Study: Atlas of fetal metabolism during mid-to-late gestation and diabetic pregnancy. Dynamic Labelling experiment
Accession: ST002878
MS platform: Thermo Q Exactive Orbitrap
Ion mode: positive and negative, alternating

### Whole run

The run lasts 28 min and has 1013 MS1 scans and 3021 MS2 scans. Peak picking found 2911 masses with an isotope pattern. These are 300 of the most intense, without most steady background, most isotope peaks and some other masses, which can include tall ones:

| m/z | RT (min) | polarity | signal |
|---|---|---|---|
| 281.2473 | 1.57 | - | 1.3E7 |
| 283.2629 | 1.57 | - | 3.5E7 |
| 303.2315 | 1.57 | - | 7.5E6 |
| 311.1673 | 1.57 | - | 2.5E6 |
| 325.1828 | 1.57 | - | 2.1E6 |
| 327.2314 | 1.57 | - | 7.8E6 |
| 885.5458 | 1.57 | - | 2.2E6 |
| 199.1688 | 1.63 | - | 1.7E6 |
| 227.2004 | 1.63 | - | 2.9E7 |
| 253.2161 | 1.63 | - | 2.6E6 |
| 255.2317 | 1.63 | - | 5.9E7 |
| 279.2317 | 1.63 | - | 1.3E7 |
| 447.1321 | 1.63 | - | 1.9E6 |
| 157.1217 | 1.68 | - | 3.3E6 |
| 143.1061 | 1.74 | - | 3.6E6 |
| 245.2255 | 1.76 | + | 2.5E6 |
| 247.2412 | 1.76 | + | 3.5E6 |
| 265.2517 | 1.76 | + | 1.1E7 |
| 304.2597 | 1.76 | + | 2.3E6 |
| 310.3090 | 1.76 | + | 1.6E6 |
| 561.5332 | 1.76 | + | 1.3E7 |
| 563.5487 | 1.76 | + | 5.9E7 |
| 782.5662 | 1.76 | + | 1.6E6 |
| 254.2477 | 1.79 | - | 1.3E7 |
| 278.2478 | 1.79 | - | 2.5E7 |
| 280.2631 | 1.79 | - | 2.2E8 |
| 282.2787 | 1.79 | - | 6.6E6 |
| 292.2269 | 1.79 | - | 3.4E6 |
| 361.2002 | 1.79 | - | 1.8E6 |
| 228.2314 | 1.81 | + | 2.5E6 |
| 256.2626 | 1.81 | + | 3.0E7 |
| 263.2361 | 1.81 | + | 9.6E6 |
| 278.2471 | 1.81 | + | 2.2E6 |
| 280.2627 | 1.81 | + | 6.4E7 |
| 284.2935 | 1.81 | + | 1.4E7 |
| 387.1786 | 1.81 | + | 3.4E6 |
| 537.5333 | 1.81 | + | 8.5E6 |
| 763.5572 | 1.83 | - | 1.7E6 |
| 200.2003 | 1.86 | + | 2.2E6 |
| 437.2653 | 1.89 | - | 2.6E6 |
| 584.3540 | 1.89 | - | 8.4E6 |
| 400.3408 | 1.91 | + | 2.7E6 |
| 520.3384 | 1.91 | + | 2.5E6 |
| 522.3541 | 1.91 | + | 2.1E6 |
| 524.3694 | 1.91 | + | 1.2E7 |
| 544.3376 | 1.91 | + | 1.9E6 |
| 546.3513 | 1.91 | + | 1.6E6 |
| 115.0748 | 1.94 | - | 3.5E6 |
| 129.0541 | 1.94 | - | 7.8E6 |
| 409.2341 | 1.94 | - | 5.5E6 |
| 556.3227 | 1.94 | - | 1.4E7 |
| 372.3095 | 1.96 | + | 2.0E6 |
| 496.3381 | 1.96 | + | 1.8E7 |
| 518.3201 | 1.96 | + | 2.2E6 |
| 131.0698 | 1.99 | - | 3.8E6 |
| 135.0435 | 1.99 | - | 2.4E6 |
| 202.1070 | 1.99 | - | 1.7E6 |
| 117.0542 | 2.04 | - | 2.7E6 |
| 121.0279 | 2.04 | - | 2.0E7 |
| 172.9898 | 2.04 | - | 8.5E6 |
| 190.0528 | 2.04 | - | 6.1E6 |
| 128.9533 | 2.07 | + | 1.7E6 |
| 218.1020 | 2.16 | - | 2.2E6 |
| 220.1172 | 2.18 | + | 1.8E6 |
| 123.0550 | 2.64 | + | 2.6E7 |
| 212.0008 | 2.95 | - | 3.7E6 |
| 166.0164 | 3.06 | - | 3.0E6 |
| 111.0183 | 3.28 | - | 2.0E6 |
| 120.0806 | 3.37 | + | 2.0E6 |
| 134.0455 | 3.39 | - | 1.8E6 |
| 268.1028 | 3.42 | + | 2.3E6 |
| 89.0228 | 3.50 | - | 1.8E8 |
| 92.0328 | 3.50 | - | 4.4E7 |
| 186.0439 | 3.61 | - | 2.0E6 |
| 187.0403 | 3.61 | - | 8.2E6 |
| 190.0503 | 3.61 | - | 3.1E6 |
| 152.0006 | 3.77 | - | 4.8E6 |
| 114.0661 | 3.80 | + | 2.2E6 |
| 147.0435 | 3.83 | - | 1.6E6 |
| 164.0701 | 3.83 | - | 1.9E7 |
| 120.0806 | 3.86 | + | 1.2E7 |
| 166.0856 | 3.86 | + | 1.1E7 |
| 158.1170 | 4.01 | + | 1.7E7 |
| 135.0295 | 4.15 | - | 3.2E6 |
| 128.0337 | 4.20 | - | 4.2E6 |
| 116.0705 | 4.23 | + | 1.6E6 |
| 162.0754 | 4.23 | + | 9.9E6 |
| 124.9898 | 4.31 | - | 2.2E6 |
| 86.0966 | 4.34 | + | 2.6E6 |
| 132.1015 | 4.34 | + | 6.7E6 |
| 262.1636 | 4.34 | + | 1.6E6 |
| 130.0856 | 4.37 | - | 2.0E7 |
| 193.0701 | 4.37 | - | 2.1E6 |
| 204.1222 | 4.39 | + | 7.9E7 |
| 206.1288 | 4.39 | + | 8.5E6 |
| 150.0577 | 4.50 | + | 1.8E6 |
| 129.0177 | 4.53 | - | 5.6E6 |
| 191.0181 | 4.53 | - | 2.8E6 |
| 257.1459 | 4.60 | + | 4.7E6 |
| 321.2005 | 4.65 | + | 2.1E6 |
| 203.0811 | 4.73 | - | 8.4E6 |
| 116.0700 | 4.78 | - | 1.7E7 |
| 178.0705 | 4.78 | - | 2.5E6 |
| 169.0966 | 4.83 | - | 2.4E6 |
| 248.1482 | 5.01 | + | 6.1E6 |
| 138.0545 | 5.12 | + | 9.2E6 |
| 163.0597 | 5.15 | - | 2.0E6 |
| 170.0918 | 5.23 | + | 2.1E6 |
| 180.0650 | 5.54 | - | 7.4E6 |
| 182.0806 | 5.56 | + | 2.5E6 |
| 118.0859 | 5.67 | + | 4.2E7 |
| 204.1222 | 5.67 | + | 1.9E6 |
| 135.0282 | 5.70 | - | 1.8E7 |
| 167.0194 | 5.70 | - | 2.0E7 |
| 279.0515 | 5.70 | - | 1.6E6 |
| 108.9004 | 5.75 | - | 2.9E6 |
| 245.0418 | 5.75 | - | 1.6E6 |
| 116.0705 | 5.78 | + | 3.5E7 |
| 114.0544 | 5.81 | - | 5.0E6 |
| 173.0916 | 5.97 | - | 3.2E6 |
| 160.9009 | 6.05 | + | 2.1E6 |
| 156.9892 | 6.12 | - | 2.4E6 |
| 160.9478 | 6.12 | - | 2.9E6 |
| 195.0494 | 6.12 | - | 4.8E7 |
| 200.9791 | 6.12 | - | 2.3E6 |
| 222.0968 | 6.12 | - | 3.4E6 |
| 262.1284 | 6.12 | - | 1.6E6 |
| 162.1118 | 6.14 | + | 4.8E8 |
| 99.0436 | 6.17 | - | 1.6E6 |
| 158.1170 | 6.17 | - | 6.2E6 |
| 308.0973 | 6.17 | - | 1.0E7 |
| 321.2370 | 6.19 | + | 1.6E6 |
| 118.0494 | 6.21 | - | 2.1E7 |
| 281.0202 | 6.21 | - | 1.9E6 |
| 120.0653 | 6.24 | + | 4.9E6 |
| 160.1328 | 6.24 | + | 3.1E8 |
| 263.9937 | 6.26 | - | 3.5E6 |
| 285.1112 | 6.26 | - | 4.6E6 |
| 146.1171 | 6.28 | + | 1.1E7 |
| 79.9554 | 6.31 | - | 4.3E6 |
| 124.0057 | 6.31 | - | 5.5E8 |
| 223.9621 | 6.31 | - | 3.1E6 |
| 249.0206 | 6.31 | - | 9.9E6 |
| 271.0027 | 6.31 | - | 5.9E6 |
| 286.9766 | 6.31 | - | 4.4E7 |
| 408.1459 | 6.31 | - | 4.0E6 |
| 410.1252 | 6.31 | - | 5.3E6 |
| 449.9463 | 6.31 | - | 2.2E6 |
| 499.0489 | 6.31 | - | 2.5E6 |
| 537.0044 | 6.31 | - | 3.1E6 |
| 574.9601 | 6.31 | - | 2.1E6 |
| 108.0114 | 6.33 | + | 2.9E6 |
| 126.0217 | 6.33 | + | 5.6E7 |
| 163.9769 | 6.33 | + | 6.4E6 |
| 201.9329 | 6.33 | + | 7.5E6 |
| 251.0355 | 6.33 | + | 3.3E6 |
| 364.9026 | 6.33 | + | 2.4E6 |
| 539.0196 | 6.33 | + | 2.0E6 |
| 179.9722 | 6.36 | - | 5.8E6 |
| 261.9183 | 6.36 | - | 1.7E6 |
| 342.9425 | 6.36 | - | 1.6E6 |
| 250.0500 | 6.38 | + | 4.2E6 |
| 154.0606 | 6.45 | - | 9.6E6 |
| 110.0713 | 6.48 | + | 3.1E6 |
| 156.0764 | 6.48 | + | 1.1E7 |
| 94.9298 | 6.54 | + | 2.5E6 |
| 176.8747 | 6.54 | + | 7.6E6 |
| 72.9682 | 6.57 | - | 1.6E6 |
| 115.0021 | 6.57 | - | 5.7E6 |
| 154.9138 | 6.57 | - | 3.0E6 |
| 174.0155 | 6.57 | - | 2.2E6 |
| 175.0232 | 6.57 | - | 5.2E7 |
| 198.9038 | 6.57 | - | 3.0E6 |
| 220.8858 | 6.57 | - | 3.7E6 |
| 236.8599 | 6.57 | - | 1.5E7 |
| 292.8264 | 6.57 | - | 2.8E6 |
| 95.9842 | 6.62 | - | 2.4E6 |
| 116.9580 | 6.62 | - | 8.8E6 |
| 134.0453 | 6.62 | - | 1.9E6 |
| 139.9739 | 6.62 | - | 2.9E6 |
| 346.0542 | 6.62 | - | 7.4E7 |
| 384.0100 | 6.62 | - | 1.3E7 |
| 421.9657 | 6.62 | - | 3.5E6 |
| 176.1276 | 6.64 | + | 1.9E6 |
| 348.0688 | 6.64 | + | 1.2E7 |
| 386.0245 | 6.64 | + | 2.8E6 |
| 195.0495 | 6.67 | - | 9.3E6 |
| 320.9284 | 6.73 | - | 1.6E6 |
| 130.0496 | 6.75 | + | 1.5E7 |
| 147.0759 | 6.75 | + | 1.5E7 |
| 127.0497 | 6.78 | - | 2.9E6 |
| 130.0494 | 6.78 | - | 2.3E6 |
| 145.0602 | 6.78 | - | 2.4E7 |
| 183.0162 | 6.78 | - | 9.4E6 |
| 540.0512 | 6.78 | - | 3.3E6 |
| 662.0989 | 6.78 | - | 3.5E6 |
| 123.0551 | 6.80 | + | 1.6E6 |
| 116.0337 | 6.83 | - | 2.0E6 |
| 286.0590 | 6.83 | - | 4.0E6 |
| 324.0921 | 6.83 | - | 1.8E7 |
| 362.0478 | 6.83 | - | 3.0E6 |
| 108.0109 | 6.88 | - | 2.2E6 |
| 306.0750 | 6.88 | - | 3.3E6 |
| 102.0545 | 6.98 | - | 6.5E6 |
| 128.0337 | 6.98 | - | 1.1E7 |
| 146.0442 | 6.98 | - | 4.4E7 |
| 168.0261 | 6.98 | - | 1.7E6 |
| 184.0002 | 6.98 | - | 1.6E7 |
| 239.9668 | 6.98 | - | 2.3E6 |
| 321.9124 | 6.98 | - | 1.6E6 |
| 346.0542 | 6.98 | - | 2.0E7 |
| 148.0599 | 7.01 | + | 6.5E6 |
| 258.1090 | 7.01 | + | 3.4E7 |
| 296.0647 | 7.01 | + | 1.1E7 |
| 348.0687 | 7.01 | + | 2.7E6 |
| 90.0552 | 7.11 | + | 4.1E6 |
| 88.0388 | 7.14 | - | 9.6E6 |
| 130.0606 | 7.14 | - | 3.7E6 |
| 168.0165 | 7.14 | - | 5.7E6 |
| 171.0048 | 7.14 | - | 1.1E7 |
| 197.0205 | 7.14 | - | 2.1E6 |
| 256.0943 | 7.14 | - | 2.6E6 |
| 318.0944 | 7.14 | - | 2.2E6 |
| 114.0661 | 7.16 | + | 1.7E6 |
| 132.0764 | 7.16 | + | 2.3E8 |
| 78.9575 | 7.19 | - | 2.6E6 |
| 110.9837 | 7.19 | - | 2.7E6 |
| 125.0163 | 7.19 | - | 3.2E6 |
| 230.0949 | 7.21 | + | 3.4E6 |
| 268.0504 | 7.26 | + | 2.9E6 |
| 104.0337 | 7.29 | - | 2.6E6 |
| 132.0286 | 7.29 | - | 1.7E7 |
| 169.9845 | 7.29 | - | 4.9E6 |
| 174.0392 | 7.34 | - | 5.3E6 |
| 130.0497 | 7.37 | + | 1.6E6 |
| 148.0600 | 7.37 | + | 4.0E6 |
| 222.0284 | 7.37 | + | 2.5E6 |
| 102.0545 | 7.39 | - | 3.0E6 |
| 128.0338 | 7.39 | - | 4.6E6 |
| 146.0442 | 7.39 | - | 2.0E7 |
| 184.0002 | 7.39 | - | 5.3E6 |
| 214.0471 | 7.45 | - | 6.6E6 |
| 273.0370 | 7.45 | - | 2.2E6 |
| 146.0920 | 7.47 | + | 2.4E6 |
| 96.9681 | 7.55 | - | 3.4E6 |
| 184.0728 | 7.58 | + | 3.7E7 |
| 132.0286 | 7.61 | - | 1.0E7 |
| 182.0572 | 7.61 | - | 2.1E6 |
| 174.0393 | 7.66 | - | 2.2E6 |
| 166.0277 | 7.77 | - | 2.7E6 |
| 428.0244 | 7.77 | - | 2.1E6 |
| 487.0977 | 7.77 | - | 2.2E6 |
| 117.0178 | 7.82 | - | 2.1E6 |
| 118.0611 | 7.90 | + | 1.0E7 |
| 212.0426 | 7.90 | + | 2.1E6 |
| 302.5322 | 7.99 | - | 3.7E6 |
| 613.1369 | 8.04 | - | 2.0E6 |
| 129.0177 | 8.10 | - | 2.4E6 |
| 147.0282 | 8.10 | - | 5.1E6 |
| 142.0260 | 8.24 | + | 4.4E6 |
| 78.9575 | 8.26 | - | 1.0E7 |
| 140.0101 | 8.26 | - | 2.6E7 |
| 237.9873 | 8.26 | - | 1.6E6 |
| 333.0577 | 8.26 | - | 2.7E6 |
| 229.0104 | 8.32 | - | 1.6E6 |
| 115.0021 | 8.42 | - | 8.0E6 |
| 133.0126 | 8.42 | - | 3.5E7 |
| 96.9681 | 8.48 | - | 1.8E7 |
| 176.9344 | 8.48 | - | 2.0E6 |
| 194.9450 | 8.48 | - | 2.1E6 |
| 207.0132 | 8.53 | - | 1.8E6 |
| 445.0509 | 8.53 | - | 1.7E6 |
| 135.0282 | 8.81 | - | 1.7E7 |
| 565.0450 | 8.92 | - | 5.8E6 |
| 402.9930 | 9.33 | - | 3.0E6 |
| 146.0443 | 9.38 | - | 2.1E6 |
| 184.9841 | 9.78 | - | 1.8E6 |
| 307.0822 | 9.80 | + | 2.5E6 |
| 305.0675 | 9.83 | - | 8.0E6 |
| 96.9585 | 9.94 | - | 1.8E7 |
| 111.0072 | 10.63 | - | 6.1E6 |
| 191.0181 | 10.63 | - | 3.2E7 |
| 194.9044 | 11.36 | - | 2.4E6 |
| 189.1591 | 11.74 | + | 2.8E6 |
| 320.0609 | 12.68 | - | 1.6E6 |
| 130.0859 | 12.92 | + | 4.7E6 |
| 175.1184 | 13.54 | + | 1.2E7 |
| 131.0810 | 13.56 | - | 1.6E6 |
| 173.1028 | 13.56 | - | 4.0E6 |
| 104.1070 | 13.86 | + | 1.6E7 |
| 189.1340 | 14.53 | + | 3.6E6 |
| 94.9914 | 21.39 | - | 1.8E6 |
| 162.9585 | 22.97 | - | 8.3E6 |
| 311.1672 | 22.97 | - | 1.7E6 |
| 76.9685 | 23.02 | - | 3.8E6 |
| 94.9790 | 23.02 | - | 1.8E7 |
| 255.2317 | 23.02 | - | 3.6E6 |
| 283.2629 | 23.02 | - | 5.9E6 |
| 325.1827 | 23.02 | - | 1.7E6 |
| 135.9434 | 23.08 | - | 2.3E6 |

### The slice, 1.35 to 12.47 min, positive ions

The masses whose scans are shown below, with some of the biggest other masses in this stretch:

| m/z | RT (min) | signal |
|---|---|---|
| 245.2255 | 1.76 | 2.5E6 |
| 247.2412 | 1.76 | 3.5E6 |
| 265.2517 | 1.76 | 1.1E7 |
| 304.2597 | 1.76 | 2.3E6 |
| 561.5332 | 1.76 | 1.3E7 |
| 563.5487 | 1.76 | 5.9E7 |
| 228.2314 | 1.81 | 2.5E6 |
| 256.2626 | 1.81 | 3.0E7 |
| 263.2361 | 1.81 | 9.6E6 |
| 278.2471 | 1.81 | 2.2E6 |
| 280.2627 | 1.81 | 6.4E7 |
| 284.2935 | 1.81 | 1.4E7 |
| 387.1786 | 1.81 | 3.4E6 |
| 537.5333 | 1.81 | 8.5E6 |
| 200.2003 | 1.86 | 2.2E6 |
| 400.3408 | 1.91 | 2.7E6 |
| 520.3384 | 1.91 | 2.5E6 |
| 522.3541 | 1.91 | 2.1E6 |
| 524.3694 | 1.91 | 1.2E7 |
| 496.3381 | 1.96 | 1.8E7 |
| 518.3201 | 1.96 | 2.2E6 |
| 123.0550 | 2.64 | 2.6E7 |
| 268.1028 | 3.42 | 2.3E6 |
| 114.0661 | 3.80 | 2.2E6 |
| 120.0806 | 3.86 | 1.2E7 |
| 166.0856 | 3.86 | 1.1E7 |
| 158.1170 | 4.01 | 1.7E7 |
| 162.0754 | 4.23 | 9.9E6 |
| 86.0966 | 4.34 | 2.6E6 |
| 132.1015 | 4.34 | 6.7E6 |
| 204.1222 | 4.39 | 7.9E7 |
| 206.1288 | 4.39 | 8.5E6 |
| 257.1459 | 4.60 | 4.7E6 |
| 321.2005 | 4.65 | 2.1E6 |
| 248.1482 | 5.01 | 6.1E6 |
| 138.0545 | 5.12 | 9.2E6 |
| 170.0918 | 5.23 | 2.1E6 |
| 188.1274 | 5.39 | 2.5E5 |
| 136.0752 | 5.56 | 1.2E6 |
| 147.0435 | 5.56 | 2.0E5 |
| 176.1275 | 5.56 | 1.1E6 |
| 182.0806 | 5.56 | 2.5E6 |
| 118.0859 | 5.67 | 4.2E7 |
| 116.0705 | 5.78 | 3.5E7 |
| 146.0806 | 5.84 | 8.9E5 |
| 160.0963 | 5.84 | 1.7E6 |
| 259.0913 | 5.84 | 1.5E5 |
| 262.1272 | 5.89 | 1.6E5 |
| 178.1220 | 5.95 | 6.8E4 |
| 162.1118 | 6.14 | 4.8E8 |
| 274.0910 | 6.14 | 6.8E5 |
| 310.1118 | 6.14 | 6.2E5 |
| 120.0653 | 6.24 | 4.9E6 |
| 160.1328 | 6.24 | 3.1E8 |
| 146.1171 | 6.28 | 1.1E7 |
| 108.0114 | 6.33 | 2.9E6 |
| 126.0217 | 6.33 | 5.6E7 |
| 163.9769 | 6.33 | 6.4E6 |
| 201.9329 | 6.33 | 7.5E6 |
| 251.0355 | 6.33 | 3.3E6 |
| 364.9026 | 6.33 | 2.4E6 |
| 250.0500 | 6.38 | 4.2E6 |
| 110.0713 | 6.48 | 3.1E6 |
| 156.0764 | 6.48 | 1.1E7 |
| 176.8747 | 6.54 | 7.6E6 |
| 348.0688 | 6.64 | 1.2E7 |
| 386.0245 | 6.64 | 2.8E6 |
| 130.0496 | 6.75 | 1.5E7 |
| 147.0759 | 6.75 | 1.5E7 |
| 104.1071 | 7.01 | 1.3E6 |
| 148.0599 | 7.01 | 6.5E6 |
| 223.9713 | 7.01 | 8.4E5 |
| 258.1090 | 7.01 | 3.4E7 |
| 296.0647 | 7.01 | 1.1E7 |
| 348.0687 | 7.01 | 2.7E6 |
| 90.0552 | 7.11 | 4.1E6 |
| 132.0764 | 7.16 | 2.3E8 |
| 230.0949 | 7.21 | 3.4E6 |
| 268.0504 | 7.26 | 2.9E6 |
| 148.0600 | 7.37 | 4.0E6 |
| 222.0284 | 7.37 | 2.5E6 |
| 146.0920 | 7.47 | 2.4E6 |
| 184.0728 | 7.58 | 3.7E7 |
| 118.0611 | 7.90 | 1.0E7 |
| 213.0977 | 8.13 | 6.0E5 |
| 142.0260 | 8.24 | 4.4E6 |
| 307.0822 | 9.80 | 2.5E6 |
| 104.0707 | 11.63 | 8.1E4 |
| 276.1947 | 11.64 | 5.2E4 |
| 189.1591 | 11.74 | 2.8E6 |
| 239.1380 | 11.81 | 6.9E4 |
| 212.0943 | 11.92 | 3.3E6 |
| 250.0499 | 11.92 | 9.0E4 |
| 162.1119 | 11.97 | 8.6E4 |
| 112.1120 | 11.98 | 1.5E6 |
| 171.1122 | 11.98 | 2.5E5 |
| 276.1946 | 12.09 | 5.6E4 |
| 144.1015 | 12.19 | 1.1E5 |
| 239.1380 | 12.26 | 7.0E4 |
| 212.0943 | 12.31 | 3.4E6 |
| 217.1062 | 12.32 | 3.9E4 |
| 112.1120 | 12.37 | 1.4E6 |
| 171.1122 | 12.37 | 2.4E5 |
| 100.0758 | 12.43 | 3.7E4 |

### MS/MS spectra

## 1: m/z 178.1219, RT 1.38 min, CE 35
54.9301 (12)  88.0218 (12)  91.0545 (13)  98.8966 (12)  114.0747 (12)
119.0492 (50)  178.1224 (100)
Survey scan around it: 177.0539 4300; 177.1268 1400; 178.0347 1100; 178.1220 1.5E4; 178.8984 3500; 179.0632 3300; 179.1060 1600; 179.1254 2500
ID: The ion is C11H16NO+.
Peaks:
- 178.1224: C11H16NO+ (precursor)
- 119.0492: C8H7O+ (loss of C3H9N)
- 91.0545: C7H7+ (loss of C4H9NO)

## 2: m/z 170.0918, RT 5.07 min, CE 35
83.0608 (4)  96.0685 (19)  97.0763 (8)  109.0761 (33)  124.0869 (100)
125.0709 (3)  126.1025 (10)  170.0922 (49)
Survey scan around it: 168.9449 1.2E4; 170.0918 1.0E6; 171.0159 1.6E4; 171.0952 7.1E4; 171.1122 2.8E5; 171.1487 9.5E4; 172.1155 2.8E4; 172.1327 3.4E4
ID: C7H12N3O2+; most likely C7H11N3O2 as [M+H]+. No structure assigned. Likely class: Carboxylic acids and derivatives.
Structure candidates for C7H11N3O2 [M+H]+, most likely first:
- 3-methylhistidine, Cn1cncc1CC(N)C(=O)O: 0.39
- 1-Methyl-L-histidine, Cn1cnc(CC(N)C(=O)O)c1: 0.19
- other: 0.42
Peaks:
- 170.0922: C7H12N3O2+ (precursor)
- 126.1025: C6H12N3+ (loss of CO2)
- 124.0869: C6H10N3+ (loss of CH2O2)
- 109.0761: C6H9N2+ (loss of CH3NO2)
- 97.0763: C5H9N2+ (loss of C2H3NO2)
- 83.0608: C4H7N2+ (loss of C3H5NO2)

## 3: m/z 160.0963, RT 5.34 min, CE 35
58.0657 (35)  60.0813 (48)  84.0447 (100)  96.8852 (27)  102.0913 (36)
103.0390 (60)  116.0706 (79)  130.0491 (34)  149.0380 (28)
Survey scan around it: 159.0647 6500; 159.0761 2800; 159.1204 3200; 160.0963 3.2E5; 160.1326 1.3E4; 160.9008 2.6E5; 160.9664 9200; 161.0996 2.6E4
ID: C7H14NO3+; most likely C7H13NO3 as [M+H]+. No structure assigned.
Peaks:
- 130.0491: C5H8NO3+ (loss of C2H6)
- 116.0706: C5H10NO2+ (loss of C2H4O)
- 103.0390: C4H7O3+ (loss of C3H7N)
- 102.0913: C5H12NO+ (loss of C2H2O2)
- 84.0447: C4H6NO+ (loss of C3H8O2)
- 60.0813: C3H10N+
- 58.0657: C3H8N+

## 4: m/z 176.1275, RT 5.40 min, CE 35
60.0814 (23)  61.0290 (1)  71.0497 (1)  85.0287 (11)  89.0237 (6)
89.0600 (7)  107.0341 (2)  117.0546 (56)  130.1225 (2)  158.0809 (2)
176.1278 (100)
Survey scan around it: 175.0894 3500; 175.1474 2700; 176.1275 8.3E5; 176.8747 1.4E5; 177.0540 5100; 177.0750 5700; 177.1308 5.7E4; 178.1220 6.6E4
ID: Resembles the [M]+ spectrum of Carnitine (C[N+](C)(C)CC(O)CC(=O)O, m/z 162.1125); the precursor differs by +CH2. That gives C8H18NO3+. The formula is firmer than the structure.
Peaks:
- 176.1278: C8H18NO3+ (precursor)
- 117.0546: C5H9O3+ (loss of C3H9N)
- 85.0287: C4H5O2+
- 71.0497: C4H7O+
- 60.0814: C3H10N+

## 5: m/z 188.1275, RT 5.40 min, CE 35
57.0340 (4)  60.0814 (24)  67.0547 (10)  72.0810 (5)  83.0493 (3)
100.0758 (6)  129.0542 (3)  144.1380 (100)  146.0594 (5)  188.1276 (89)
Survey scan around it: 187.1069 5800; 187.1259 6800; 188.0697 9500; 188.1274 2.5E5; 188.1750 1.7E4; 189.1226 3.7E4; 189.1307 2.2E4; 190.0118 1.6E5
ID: The ion is C9H18NO3+.
Peaks:
- 188.1276: C9H18NO3+ (precursor)
- 144.1380: C8H18NO+ (loss of CO2)
- 100.0758: C5H10NO+ (loss of C4H8O2)
- 72.0810: C4H10N+
- 67.0547: C5H7+
- 60.0814: C3H10N+
- 57.0340: C3H5O+

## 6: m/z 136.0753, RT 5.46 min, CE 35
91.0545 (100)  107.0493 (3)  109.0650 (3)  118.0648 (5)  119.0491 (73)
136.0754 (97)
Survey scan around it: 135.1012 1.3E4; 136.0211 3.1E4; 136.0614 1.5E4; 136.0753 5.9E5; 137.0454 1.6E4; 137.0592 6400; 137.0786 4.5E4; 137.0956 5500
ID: The ion is C8H10NO+.
Peaks:
- 136.0754: C8H10NO+ (precursor)
- 119.0491: C8H7O+ (loss of NH3)
- 118.0648: C8H8N+ (loss of H2O)
- 91.0545: C7H7+ (loss of CH3NO)

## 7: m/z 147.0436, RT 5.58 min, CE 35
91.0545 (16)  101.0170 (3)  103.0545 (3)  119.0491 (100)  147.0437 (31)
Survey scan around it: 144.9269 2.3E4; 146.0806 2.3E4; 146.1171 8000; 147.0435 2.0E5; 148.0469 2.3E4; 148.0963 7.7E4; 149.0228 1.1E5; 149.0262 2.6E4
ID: The ion is C9H7O2+.
Peaks:
- 147.0437: C9H7O2+ (precursor)
- 119.0491: C8H7O+ (loss of CO)
- 91.0545: C7H7+ (loss of C2O2)

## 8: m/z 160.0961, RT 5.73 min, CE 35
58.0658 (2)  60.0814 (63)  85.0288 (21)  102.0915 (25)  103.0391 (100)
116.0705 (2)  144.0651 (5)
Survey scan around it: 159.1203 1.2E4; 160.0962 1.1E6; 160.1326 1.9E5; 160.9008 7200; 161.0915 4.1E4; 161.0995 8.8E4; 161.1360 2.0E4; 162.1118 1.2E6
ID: The ion is C7H14NO3+.
Structure candidates, most likely first:
- C[N+](C)(C)CC(O)C(=O)C=O as [M]+ (in silico): 0.22
- 3-Dehydrocarnitine, C[N+](C)(C)CC(=O)CC(=O)O as [M+H]+: 0.03
- other: 0.75
Peaks:
- 144.0651: C6H10NO3+ (loss of CH4)
- 103.0391: C4H7O3+ (loss of C3H7N)
- 102.0915: C5H12NO+ (loss of C2H2O2)
- 85.0288: C4H5O2+ (loss of C3H9NO)
- 60.0814: C3H10N+

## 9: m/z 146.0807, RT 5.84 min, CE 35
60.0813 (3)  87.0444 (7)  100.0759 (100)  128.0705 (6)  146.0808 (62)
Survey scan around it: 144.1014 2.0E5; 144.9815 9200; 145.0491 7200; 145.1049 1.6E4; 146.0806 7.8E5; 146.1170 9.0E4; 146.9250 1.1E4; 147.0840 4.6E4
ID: C6H12NO3+; most likely C6H11NO3 as [M+H]+. No structure assigned. Likely class: Carboxylic acids and derivatives.
Peaks:
- 146.0808: C6H12NO3+ (precursor)
- 128.0705: C6H10NO2+ (loss of H2O)
- 100.0759: C5H10NO+ (loss of CH2O2)
- 87.0444: C4H7O2+ (loss of C2H5NO)

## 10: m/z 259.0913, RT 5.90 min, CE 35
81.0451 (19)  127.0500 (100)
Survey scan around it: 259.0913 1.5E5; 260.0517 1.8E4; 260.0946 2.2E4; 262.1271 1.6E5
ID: C10H15N2O6+; most likely C10H14N2O6 as [M+H]+. No structure assigned.
Peaks:
- 127.0500: C5H7N2O2+
- 81.0451: C4H5N2+

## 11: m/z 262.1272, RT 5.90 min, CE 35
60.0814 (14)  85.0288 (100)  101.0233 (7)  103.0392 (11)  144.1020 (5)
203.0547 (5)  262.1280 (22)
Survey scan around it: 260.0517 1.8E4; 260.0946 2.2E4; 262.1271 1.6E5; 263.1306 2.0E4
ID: CAR 4:1;O2, C11H19NO6, [M+H]+ (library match).
Peaks:
- 262.1280: C11H20NO6+ (precursor)
- 203.0547: C8H11O6+ (loss of C3H9N)
- 144.1020: C7H14NO2+
- 103.0392: C4H7O3+
- 101.0233: C4H5O3+
- 85.0288: C4H5O2+
- 60.0814: C3H10N+

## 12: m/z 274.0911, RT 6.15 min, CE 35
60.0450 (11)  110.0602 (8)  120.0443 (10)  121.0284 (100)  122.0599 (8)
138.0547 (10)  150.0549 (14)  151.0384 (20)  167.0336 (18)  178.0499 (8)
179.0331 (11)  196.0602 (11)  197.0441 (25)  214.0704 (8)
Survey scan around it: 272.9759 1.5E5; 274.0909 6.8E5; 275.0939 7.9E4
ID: C11H16NO7+; most likely C11H19NO9 as [M+H-2H2O]+. No structure assigned. Likely class: Organooxygen compounds.
Peaks:
- 214.0704: C9H12NO5+ (loss of C2H4O2)
- 197.0441: C9H9O5+ (loss of C2H7NO2)
- 196.0602: C9H10NO4+ (loss of C2H6O3)
- 179.0331: C9H7O4+
- 178.0499: C9H8NO3+
- 167.0336: C8H7O4+
- 151.0384: C8H7O3+
- 150.0549: C8H8NO2+
- 138.0547: C7H8NO2+
- 122.0599: C7H8NO+
- 121.0284: C7H5O2+
- 120.0443: C7H6NO+
- 110.0602: C6H8NO+
- 60.0450: C2H6NO+

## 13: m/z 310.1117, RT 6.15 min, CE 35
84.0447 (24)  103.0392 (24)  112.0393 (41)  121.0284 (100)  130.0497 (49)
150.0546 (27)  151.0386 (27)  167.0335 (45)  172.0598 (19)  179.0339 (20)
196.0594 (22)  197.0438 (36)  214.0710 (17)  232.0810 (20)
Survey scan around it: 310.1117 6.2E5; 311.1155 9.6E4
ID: Elutes with scan 12, and together they fit one molecule, C11H19NO9, as [M+H-2H2O]+ there and [M+H]+ here. So this ion is probably C11H20NO9+.
Peaks:
- 232.0810: C9H14NO6+ (loss of C2H6O3)
- 214.0710: C9H12NO5+
- 197.0438: C9H9O5+
- 196.0594: C9H10NO4+
- 179.0339: C9H7O4+
- 172.0598: C7H10NO4+
- 167.0335: C8H7O4+
- 151.0386: C8H7O3+
- 150.0546: C8H8NO2+
- 130.0497: C5H8NO3+
- 121.0284: C7H5O2+
- 112.0393: C5H6NO2+
- 103.0392: C4H7O3+
- 84.0447: C4H6NO+

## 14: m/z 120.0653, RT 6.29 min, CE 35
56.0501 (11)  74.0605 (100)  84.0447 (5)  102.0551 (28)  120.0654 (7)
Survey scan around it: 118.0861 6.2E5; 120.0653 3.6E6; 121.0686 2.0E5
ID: C4H10NO3+; most likely C4H9NO3 as [M+H]+. No structure assigned. Likely class: Carboxylic acids and derivatives.
Structure candidates for C4H9NO3 [M+H]+, most likely first:
- threonine, CC(O)C(N)C(=O)O: 0.16
- other: 0.84
Peaks:
- 120.0654: C4H10NO3+ (precursor)
- 102.0551: C4H8NO2+ (loss of H2O)
- 84.0447: C4H6NO+ (loss of 2 H2O)
- 74.0605: C3H8NO+ (loss of CH2O2)
- 56.0501: C3H6N+ (loss of CH2O2 + H2O)

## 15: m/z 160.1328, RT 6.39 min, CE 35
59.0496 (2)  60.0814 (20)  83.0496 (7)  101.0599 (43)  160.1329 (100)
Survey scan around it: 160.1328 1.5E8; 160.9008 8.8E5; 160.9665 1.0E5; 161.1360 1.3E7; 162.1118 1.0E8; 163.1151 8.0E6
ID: The ion is C8H18NO2+.
Peaks:
- 160.1329: C8H18NO2+ (precursor)
- 101.0599: C5H9O2+ (loss of C3H9N)
- 83.0496: C5H7O+
- 60.0814: C3H10N+
- 59.0496: C3H7O+

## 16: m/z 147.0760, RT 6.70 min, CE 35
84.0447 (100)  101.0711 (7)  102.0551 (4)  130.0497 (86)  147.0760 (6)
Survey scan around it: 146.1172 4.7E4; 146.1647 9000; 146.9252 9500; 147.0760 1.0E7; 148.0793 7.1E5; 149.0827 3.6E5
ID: [M+H]+ of C5H10N2O3: Glutamine, NC(=O)CCC(N)C(=O)O. Likely class: Carboxylic acids and derivatives.
Structure candidates for C5H10N2O3 [M+H]+, most likely first:
- Glutamine, NC(=O)CCC(N)C(=O)O: 0.91
- other: 0.09
Peaks:
- 147.0760: C5H11N2O3+ (precursor)
- 130.0497: C5H8NO3+ (loss of NH3)
- 101.0711: C4H9N2O+ (loss of CH2O2)
- 84.0447: C4H6NO+ (loss of CH5NO2)

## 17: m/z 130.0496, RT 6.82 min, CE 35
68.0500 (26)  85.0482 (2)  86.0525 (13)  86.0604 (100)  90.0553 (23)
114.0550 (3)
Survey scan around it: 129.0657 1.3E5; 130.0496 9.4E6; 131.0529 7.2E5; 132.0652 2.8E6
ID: Elutes with scan 16, and together they fit one molecule, C5H10N2O3, as [M+H]+ there and [M+H-NH3]+ here. That would make the ion C5H8NO3+.
Peaks:
- 86.0604: C4H8NO+ (loss of CO2)
- 68.0500: C4H6N+ (loss of CH2O3)

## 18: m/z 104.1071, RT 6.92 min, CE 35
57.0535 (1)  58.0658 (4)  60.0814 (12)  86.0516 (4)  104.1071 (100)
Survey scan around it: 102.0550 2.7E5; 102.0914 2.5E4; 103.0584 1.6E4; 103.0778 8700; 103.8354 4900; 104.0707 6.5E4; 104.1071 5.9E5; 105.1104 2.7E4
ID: The ion is C5H14NO+. Likely class: Organonitrogen compounds. Possibly formed in the source.
Peaks:
- 104.1071: C5H14NO+ (precursor)
- 60.0814: C3H10N+ (loss of C2H4O)
- 58.0658: C3H8N+ (loss of C2H6O)

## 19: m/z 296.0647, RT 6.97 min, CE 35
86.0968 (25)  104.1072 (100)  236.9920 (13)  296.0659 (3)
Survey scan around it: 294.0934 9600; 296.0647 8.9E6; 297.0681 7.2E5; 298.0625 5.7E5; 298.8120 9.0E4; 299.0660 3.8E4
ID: [M+K]+ of C8H20NO6P, probably Glycero-3-phosphocholine, C[N+](C)(C)CCOP(=O)([O-])OCC(O)CO. Likely class: Glycerophospholipids.
Structure candidates for C8H20NO6P [M+K]+, most likely first:
- Glycero-3-phosphocholine, C[N+](C)(C)CCOP(=O)([O-])OCC(O)CO: 0.87
- other: 0.13
Peaks:
- 296.0659: C8H20KNO6P+ (precursor)
- 236.9920: C5H11KO6P+ from *CCOP(=O)([O-])OCC(O)CO
- 104.1072: C5H14NO+ choline
- 86.0968: C5H12N+

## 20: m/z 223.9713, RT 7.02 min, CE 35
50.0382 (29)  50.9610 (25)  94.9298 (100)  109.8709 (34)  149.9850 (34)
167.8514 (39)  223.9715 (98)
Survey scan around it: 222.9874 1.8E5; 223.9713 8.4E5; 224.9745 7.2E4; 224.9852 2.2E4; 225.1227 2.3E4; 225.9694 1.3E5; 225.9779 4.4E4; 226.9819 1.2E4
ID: Likely inorganic or metal-containing ion.

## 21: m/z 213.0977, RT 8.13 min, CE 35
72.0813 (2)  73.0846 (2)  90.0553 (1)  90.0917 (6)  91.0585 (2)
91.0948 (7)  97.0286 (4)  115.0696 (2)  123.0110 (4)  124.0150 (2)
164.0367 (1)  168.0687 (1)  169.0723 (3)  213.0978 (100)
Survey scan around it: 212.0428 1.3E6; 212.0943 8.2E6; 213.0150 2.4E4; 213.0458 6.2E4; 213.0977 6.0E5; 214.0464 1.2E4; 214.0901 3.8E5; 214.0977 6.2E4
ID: The ion is C7H18NO4S+. What was isolated is the M+1 isotope of that ion.

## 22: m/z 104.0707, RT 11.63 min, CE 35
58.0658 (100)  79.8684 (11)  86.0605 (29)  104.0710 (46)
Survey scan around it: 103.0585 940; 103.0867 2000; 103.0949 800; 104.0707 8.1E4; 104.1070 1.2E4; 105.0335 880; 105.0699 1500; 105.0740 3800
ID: The ion is C4H10NO2+.
Structure candidates for C4H9NO2 [M+H]+, most likely first:
- 2-(dimethylamino)-2-hydroxyacetaldehyde, CN(C)C(O)C=O: 0.12
- Dimethylglycine, CN(C)CC(=O)O: 0.10
- N-methyl-2-oxopropan-1-amine oxide, CC(=O)C[NH+](C)[O-]: 0.08
- other: 0.70
Peaks:
- 104.0710: C4H10NO2+ (precursor)
- 86.0605: C4H8NO+ (loss of H2O)
- 58.0658: C3H8N+ (loss of CH2O2)

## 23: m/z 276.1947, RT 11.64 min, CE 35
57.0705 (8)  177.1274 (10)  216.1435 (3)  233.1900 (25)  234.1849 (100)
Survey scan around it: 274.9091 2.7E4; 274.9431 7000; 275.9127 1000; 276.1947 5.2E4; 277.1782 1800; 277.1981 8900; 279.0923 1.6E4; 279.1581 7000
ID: The ion is C17H26NO2+.
Peaks:
- 234.1849: C15H24NO+ (loss of C2H2O)
- 233.1900: C16H25O+ (loss of HNCO)
- 177.1274: C12H17O+ (loss of C5H9NO)
- 57.0705: C4H9+

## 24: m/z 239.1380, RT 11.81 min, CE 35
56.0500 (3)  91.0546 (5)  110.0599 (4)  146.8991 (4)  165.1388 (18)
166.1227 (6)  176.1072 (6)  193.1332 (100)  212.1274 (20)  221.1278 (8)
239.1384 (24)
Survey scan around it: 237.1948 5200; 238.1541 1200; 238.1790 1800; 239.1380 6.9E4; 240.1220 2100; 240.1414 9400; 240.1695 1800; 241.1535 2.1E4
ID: The ion is C12H19N2O3+.
Structure candidates for C12H18N2O3 [M+H]+, most likely first:
- O=C(O)C1C2CNCC(C2)C2CCCC(=O)N21: 0.04
- 2-amino-6-(2-formyl-5-methylpyrrol-1-yl)hexanoic acid, Cc1ccc(C=O)n1CCCCC(N)C(=O)O (in silico): 0.04
- O=C(O)C1CC2(CN1)CC1(CCCC1)NC2=O: 0.03
- other: 0.89
Peaks:
- 239.1384: C12H19N2O3+ (precursor)
- 221.1278: C12H17N2O2+ (loss of H2O)
- 212.1274: C11H18NO3+ (loss of HCN)
- 193.1332: C11H17N2O+ (loss of CH2O2)
- 176.1072: C11H14NO+ (loss of CH5NO2)
- 166.1227: C10H16NO+ (loss of C2H3NO2)
- 165.1388: C10H17N2+ (loss of C2H2O3)
- 110.0599: C6H8NO+
- 91.0546: C7H7+

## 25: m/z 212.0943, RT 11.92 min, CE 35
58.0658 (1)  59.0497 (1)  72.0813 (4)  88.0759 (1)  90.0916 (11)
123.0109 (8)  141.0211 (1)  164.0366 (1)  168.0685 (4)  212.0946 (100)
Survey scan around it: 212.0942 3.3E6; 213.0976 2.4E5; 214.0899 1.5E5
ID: The ion is C7H18NO4S+. Likely class: Organic sulfonic acids and derivatives.
Peaks:
- 212.0946: C7H18NO4S+ (precursor)
- 168.0685: C5H14NO3S+ (loss of C2H4O)
- 164.0366: C5H10NO3S+
- 141.0211: C3H9O4S+ (loss of C4H9N)
- 123.0109: C3H7O3S+ (loss of C4H11NO)
- 90.0916: C4H12NO+
- 88.0759: C4H10NO+
- 72.0813: C4H10N+
- 59.0497: C3H7O+
- 58.0658: C3H8N+

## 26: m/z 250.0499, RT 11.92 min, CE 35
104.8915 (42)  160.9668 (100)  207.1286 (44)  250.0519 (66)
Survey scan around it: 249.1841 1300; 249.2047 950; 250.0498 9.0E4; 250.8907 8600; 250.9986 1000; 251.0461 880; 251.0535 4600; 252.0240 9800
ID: The ion is C7H17KNO4S+. Another ion of the same compound would help confirm this.
Peaks:
- 250.0519: C7H17KNO4S+ (precursor)
- 160.9668: C3H6KO3S+ (loss of C4H11NO)

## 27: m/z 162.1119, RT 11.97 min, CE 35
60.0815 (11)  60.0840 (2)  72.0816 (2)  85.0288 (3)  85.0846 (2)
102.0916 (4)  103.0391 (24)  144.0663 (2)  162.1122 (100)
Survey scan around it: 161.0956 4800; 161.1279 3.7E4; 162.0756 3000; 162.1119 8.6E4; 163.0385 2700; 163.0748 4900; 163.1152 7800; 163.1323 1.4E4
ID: The ion is C7H16NO3+.
Peaks:
- 162.1122: C7H16NO3+ (precursor)
- 103.0391: C4H7O3+ (loss of C3H9N)
- 102.0916: C5H12NO+ (loss of C2H4O2)
- 85.0288: C4H5O2+
- 72.0816: C4H10N+ (loss of C3H6O3)
- 60.0815: C3H10N+

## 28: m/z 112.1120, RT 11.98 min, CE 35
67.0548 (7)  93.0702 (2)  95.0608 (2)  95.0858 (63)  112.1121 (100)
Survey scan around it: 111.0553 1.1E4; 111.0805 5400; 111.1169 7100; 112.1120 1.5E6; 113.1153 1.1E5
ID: The ion is C7H14N+.
Peaks:
- 112.1121: C7H14N+ (precursor)
- 95.0858: C7H11+ (loss of NH3)
- 67.0548: C5H7+ (loss of C2H7N)

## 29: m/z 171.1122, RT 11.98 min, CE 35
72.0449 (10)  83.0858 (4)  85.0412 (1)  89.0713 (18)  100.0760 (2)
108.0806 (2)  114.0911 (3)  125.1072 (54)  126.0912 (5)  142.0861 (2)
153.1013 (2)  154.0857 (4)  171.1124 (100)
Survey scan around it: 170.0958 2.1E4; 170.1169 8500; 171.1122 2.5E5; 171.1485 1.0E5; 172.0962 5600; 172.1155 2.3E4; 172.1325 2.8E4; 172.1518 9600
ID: The ion is C8H15N2O2+.
Peaks:
- 171.1124: C8H15N2O2+ (precursor)
- 154.0857: C8H12NO2+ (loss of NH3)
- 126.0912: C7H12NO+ (loss of CH3NO)
- 125.1072: C7H13N2+ (loss of CH2O2)
- 114.0911: C6H12NO+ (loss of C2H3NO)
- 89.0713: C3H9N2O+ (loss of C5H6O)
- 83.0858: C6H11+ (loss of C2H4N2O2)
- 72.0449: C3H6NO+ (loss of C5H9NO)

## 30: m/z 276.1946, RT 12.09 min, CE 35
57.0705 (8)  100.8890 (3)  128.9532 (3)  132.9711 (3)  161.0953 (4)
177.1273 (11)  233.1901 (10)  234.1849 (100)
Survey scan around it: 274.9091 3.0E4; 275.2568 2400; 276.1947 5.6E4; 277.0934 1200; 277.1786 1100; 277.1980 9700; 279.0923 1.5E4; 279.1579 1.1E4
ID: The ion is C17H26NO2+.
Structure candidates for C17H25NO2 [M+H]+, most likely first:
- CC(C)(C)c1cc(C2CC(=O)N2)cc(C(C)(C)C)c1O (in silico): 0.10
- 3-(3,5-ditert-butyl-2-hydroxyphenyl)prop-2-enamide, CC(C)(C)c1cc(C=CC(N)=O)c(O)c(C(C)(C)C)c1: 0.03
- other: 0.87
Peaks:
- 234.1849: C15H24NO+ (loss of C2H2O)
- 233.1901: C16H25O+ (loss of HNCO)
- 177.1273: C12H17O+ (loss of C5H9NO)
- 57.0705: C4H9+

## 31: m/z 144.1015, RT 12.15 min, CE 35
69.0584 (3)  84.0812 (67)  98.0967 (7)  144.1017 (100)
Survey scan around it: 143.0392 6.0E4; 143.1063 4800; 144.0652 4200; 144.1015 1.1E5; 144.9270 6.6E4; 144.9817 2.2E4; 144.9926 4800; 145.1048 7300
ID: The ion is C7H14NO2+.
Peaks:
- 144.1017: C7H14NO2+ (precursor)
- 98.0967: C6H12N+ (loss of CH2O2)
- 84.0812: C5H10N+ (loss of C2H4O2)

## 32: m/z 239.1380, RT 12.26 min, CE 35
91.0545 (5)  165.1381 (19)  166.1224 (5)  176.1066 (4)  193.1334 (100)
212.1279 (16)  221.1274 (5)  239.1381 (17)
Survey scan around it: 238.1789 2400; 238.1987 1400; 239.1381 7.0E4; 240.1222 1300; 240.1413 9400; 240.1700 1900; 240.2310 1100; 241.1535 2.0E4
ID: The ion is C12H19N2O3+.
Structure candidates for C12H18N2O3 [M+H]+, most likely first:
- O=C(O)C1C2CNCC(C2)C2CCCC(=O)N21: 0.04
- 2-amino-6-(2-formyl-5-methylpyrrol-1-yl)hexanoic acid, Cc1ccc(C=O)n1CCCCC(N)C(=O)O (in silico): 0.04
- O=C(O)C1CC2(CN1)CC1(CCCC1)NC2=O: 0.03
- other: 0.89
Peaks:
- 239.1381: C12H19N2O3+ (precursor)
- 221.1274: C12H17N2O2+ (loss of H2O)
- 212.1279: C11H18NO3+ (loss of HCN)
- 193.1334: C11H17N2O+ (loss of CH2O2)
- 176.1066: C11H14NO+ (loss of CH5NO2)
- 166.1224: C10H16NO+ (loss of C2H3NO2)
- 165.1381: C10H17N2+ (loss of C2H2O3)
- 91.0545: C7H7+

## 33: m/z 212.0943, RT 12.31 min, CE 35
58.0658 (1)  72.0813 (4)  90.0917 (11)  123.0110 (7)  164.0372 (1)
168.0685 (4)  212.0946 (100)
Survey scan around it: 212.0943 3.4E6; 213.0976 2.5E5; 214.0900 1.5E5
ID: The ion is C7H18NO4S+. Likely class: Organic sulfonic acids and derivatives.
Peaks:
- 212.0946: C7H18NO4S+ (precursor)
- 168.0685: C5H14NO3S+ (loss of C2H4O)
- 164.0372: C5H10NO3S+
- 123.0110: C3H7O3S+ (loss of C4H11NO)
- 90.0917: C4H12NO+
- 72.0813: C4H10N+
- 58.0658: C3H8N+

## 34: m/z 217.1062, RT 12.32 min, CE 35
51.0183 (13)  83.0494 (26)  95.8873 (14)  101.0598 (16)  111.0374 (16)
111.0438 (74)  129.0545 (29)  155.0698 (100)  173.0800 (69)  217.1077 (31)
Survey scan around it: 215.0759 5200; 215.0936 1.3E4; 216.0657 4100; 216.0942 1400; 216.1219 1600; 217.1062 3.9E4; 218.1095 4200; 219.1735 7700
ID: C10H17O5+; most likely C10H16O5 as [M+H]+. No structure assigned.
Peaks:
- 217.1077: C10H17O5+ (precursor)
- 173.0800: C8H13O4+ (loss of C2H4O)
- 155.0698: C8H11O3+ (loss of C2H6O2)
- 129.0545: C6H9O3+ (loss of C4H8O2)
- 111.0438: C6H7O2+
- 101.0598: C5H9O2+
- 83.0494: C5H7O+

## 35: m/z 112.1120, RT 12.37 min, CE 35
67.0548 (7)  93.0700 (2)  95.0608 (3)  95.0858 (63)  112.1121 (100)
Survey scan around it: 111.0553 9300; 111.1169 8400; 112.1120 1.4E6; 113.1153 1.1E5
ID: The ion is C7H14N+.
Peaks:
- 112.1121: C7H14N+ (precursor)
- 95.0858: C7H11+ (loss of NH3)
- 67.0548: C5H7+ (loss of C2H7N)

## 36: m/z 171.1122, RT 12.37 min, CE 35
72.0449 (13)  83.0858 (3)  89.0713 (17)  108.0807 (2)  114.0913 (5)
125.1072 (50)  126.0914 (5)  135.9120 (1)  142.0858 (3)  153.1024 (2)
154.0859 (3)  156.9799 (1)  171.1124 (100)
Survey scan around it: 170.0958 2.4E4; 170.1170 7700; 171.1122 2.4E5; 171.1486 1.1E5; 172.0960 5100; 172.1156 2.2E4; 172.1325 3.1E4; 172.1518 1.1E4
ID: The ion is C8H15N2O2+.
Peaks:
- 171.1124: C8H15N2O2+ (precursor)
- 154.0859: C8H12NO2+ (loss of NH3)
- 153.1024: C8H13N2O+ (loss of H2O)
- 142.0858: C7H12NO2+ (loss of CH3N)
- 126.0914: C7H12NO+ (loss of CH3NO)
- 125.1072: C7H13N2+ (loss of CH2O2)
- 114.0913: C6H12NO+ (loss of C2H3NO)
- 108.0807: C7H10N+ (loss of CH5NO2)
- 89.0713: C3H9N2O+ (loss of C5H6O)
- 83.0858: C6H11+ (loss of C2H4N2O2)
- 72.0449: C3H6NO+ (loss of C5H9NO)

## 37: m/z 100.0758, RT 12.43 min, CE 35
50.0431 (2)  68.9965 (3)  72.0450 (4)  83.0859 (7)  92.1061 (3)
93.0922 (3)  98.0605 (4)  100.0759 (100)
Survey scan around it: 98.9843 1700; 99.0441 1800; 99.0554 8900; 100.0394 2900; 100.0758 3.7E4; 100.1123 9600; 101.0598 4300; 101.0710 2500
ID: The ion is C5H10NO+. This scan alone may not settle the call.

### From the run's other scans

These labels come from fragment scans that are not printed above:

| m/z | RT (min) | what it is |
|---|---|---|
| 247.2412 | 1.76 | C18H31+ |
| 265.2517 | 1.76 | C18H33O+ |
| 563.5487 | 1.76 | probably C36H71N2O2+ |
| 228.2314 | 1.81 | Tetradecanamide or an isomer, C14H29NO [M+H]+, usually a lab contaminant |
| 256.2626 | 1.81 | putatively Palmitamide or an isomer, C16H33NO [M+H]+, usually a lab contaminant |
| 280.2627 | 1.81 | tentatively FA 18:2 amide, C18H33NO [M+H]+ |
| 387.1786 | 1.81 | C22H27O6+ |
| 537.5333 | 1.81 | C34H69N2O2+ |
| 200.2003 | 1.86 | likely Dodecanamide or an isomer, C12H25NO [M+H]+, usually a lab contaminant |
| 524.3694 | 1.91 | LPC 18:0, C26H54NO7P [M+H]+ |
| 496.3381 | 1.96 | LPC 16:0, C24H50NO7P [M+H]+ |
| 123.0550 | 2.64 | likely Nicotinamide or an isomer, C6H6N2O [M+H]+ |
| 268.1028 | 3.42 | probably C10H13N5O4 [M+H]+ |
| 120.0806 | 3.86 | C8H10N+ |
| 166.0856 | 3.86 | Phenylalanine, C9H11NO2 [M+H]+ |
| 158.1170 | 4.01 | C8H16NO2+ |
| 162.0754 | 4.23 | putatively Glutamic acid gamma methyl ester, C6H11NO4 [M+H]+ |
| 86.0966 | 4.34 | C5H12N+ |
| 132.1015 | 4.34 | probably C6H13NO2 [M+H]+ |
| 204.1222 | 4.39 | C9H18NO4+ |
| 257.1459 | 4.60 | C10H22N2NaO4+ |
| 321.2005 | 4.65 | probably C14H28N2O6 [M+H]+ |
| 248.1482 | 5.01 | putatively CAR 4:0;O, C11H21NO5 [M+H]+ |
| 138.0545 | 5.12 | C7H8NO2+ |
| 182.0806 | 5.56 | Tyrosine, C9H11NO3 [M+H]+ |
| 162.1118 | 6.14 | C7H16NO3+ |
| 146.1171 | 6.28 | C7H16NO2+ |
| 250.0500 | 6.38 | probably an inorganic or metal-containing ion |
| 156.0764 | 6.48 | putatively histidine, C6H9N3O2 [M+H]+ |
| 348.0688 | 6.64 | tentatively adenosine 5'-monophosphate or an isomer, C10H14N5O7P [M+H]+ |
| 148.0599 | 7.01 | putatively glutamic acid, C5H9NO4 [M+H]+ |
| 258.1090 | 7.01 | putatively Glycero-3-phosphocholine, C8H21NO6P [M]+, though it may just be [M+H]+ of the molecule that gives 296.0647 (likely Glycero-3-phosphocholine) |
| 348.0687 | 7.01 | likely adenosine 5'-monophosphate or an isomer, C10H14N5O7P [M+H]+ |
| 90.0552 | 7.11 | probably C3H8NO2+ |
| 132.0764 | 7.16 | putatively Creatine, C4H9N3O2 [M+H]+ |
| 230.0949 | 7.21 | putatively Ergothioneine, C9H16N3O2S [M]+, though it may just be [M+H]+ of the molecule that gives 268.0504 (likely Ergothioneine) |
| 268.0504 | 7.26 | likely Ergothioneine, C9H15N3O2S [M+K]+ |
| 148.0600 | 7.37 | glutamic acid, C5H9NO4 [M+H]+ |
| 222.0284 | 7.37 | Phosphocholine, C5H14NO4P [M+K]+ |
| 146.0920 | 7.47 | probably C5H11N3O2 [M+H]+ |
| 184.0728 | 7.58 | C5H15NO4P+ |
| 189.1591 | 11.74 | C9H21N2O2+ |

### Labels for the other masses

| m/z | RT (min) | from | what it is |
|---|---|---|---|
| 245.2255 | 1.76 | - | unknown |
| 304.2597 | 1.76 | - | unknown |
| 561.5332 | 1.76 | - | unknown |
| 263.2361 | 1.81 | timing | probably [M+H-NH3]+ of the molecule that gives 280.2627 (tentatively FA 18:2 amide) |
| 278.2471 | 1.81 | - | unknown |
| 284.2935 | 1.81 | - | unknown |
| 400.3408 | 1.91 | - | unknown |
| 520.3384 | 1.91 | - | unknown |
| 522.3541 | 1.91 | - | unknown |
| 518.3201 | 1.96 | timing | probably [M+Na]+ of the molecule that gives 496.3381 (LPC 16:0) |
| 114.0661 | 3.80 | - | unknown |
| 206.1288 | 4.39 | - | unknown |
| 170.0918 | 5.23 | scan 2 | probably C7H11N3O2 [M+H]+ |
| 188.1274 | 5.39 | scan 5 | C9H18NO3+ |
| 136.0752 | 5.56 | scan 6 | C8H10NO+ |
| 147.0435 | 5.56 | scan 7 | C9H7O2+ |
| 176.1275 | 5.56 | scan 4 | C8H18NO3+ |
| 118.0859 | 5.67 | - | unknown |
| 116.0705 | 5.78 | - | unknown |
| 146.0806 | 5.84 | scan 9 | probably C6H11NO3 [M+H]+ |
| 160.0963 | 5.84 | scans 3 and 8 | probably C7H13NO3 [M+H]+ |
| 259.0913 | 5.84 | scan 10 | probably C10H14N2O6 [M+H]+ |
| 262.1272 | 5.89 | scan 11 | putatively CAR 4:1;O2, C11H19NO6 [M+H]+ |
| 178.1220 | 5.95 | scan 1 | C11H16NO+ |
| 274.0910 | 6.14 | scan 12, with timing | probably [M+H-2H2O]+ of the molecule that gives 310.1118 (C11H19NO9) |
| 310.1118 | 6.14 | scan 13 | probably C11H19NO9 [M+H]+ |
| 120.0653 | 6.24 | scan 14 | probably C4H9NO3 [M+H]+ |
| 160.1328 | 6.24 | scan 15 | C8H18NO2+ |
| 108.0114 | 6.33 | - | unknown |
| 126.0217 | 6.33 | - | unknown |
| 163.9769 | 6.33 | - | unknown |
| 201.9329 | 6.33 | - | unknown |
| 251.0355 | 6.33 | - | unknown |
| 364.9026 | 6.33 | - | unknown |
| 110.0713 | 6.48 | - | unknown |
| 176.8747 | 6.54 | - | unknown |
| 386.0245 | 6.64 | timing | probably [M+K]+ of the molecule that gives 348.0688 (tentatively adenosine 5'-monophosphate or an isomer) |
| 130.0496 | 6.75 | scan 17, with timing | probably [M+H-NH3]+ of the molecule that gives 147.0759 (Glutamine) |
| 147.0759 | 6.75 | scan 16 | Glutamine, C5H10N2O3 [M+H]+ |
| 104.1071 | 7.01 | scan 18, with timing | C5H14NO+, probably an in-source fragment of the molecule that gives 296.0647 (likely Glycero-3-phosphocholine) |
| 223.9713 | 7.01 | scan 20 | probably an inorganic or metal-containing ion |
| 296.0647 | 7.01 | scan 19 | likely Glycero-3-phosphocholine, C8H20NO6P [M+K]+ |
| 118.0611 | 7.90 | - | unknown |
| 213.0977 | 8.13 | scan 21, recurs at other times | perhaps an isotope peak of C7H18NO4S+ (perhaps background, or a peak's tail) |
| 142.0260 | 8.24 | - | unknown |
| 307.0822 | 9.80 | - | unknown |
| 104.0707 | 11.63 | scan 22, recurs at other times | C4H10NO2+ (perhaps background, or a peak's tail) |
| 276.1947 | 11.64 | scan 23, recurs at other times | C17H26NO2+ (perhaps background, or a peak's tail) |
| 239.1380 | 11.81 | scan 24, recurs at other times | C12H19N2O3+ (perhaps background, or a peak's tail) |
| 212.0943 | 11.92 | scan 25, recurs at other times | C7H18NO4S+ (perhaps background, or a peak's tail) |
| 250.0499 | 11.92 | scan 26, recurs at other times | probably C7H17KNO4S+ (perhaps background, or a peak's tail) |
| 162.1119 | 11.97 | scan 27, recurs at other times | C7H16NO3+ (perhaps background, or a peak's tail) |
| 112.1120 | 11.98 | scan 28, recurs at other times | C7H14N+ (perhaps background, or a peak's tail) |
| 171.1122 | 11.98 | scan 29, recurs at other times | C8H15N2O2+ (perhaps background, or a peak's tail) |
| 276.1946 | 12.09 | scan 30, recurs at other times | C17H26NO2+ (perhaps background, or a peak's tail) |
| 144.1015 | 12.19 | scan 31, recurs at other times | C7H14NO2+ (perhaps background, or a peak's tail) |
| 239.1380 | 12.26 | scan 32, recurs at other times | C12H19N2O3+ (perhaps background, or a peak's tail) |
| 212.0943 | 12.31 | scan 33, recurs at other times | C7H18NO4S+ (perhaps background, or a peak's tail) |
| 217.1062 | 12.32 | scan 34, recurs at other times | probably C10H16O5 [M+H]+ (perhaps background, or a peak's tail) |
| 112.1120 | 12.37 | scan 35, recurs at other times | C7H14N+ (perhaps background, or a peak's tail) |
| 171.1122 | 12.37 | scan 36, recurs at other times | C8H15N2O2+ (perhaps background, or a peak's tail) |
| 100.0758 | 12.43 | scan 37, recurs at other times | probably C5H10NO+ (perhaps background, or a peak's tail) |

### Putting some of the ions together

- At 1.81 min, 2 masses probably come from one molecule, tentatively FA 18:2 amide (C18H33NO): 280.2627 [M+H]+ and 263.2361 [M+H-NH3]+.
- At 1.96 min, 2 masses probably come from one molecule, LPC 16:0 (C24H50NO7P): 496.3381 [M+H]+ and 518.3201 [M+Na]+.
- At 6.14 min, 2 masses probably come from one molecule, C11H19NO9: 310.1118 [M+H]+ and 274.0910 [M+H-2H2O]+.
- At 6.64 min, 2 masses probably come from one molecule, tentatively adenosine 5'-monophosphate or an isomer (C10H14N5O7P): 348.0688 [M+H]+ and 386.0245 [M+K]+.
- At 6.75 min, 2 masses probably come from one molecule, Glutamine (C5H10N2O3): 147.0759 [M+H]+ and 130.0496 [M+H-NH3]+.
- At 7.01 min, 2 masses probably come from one molecule, likely Glycero-3-phosphocholine (C8H20NO6P): 296.0647 [M+K]+ and 104.1071 fragment.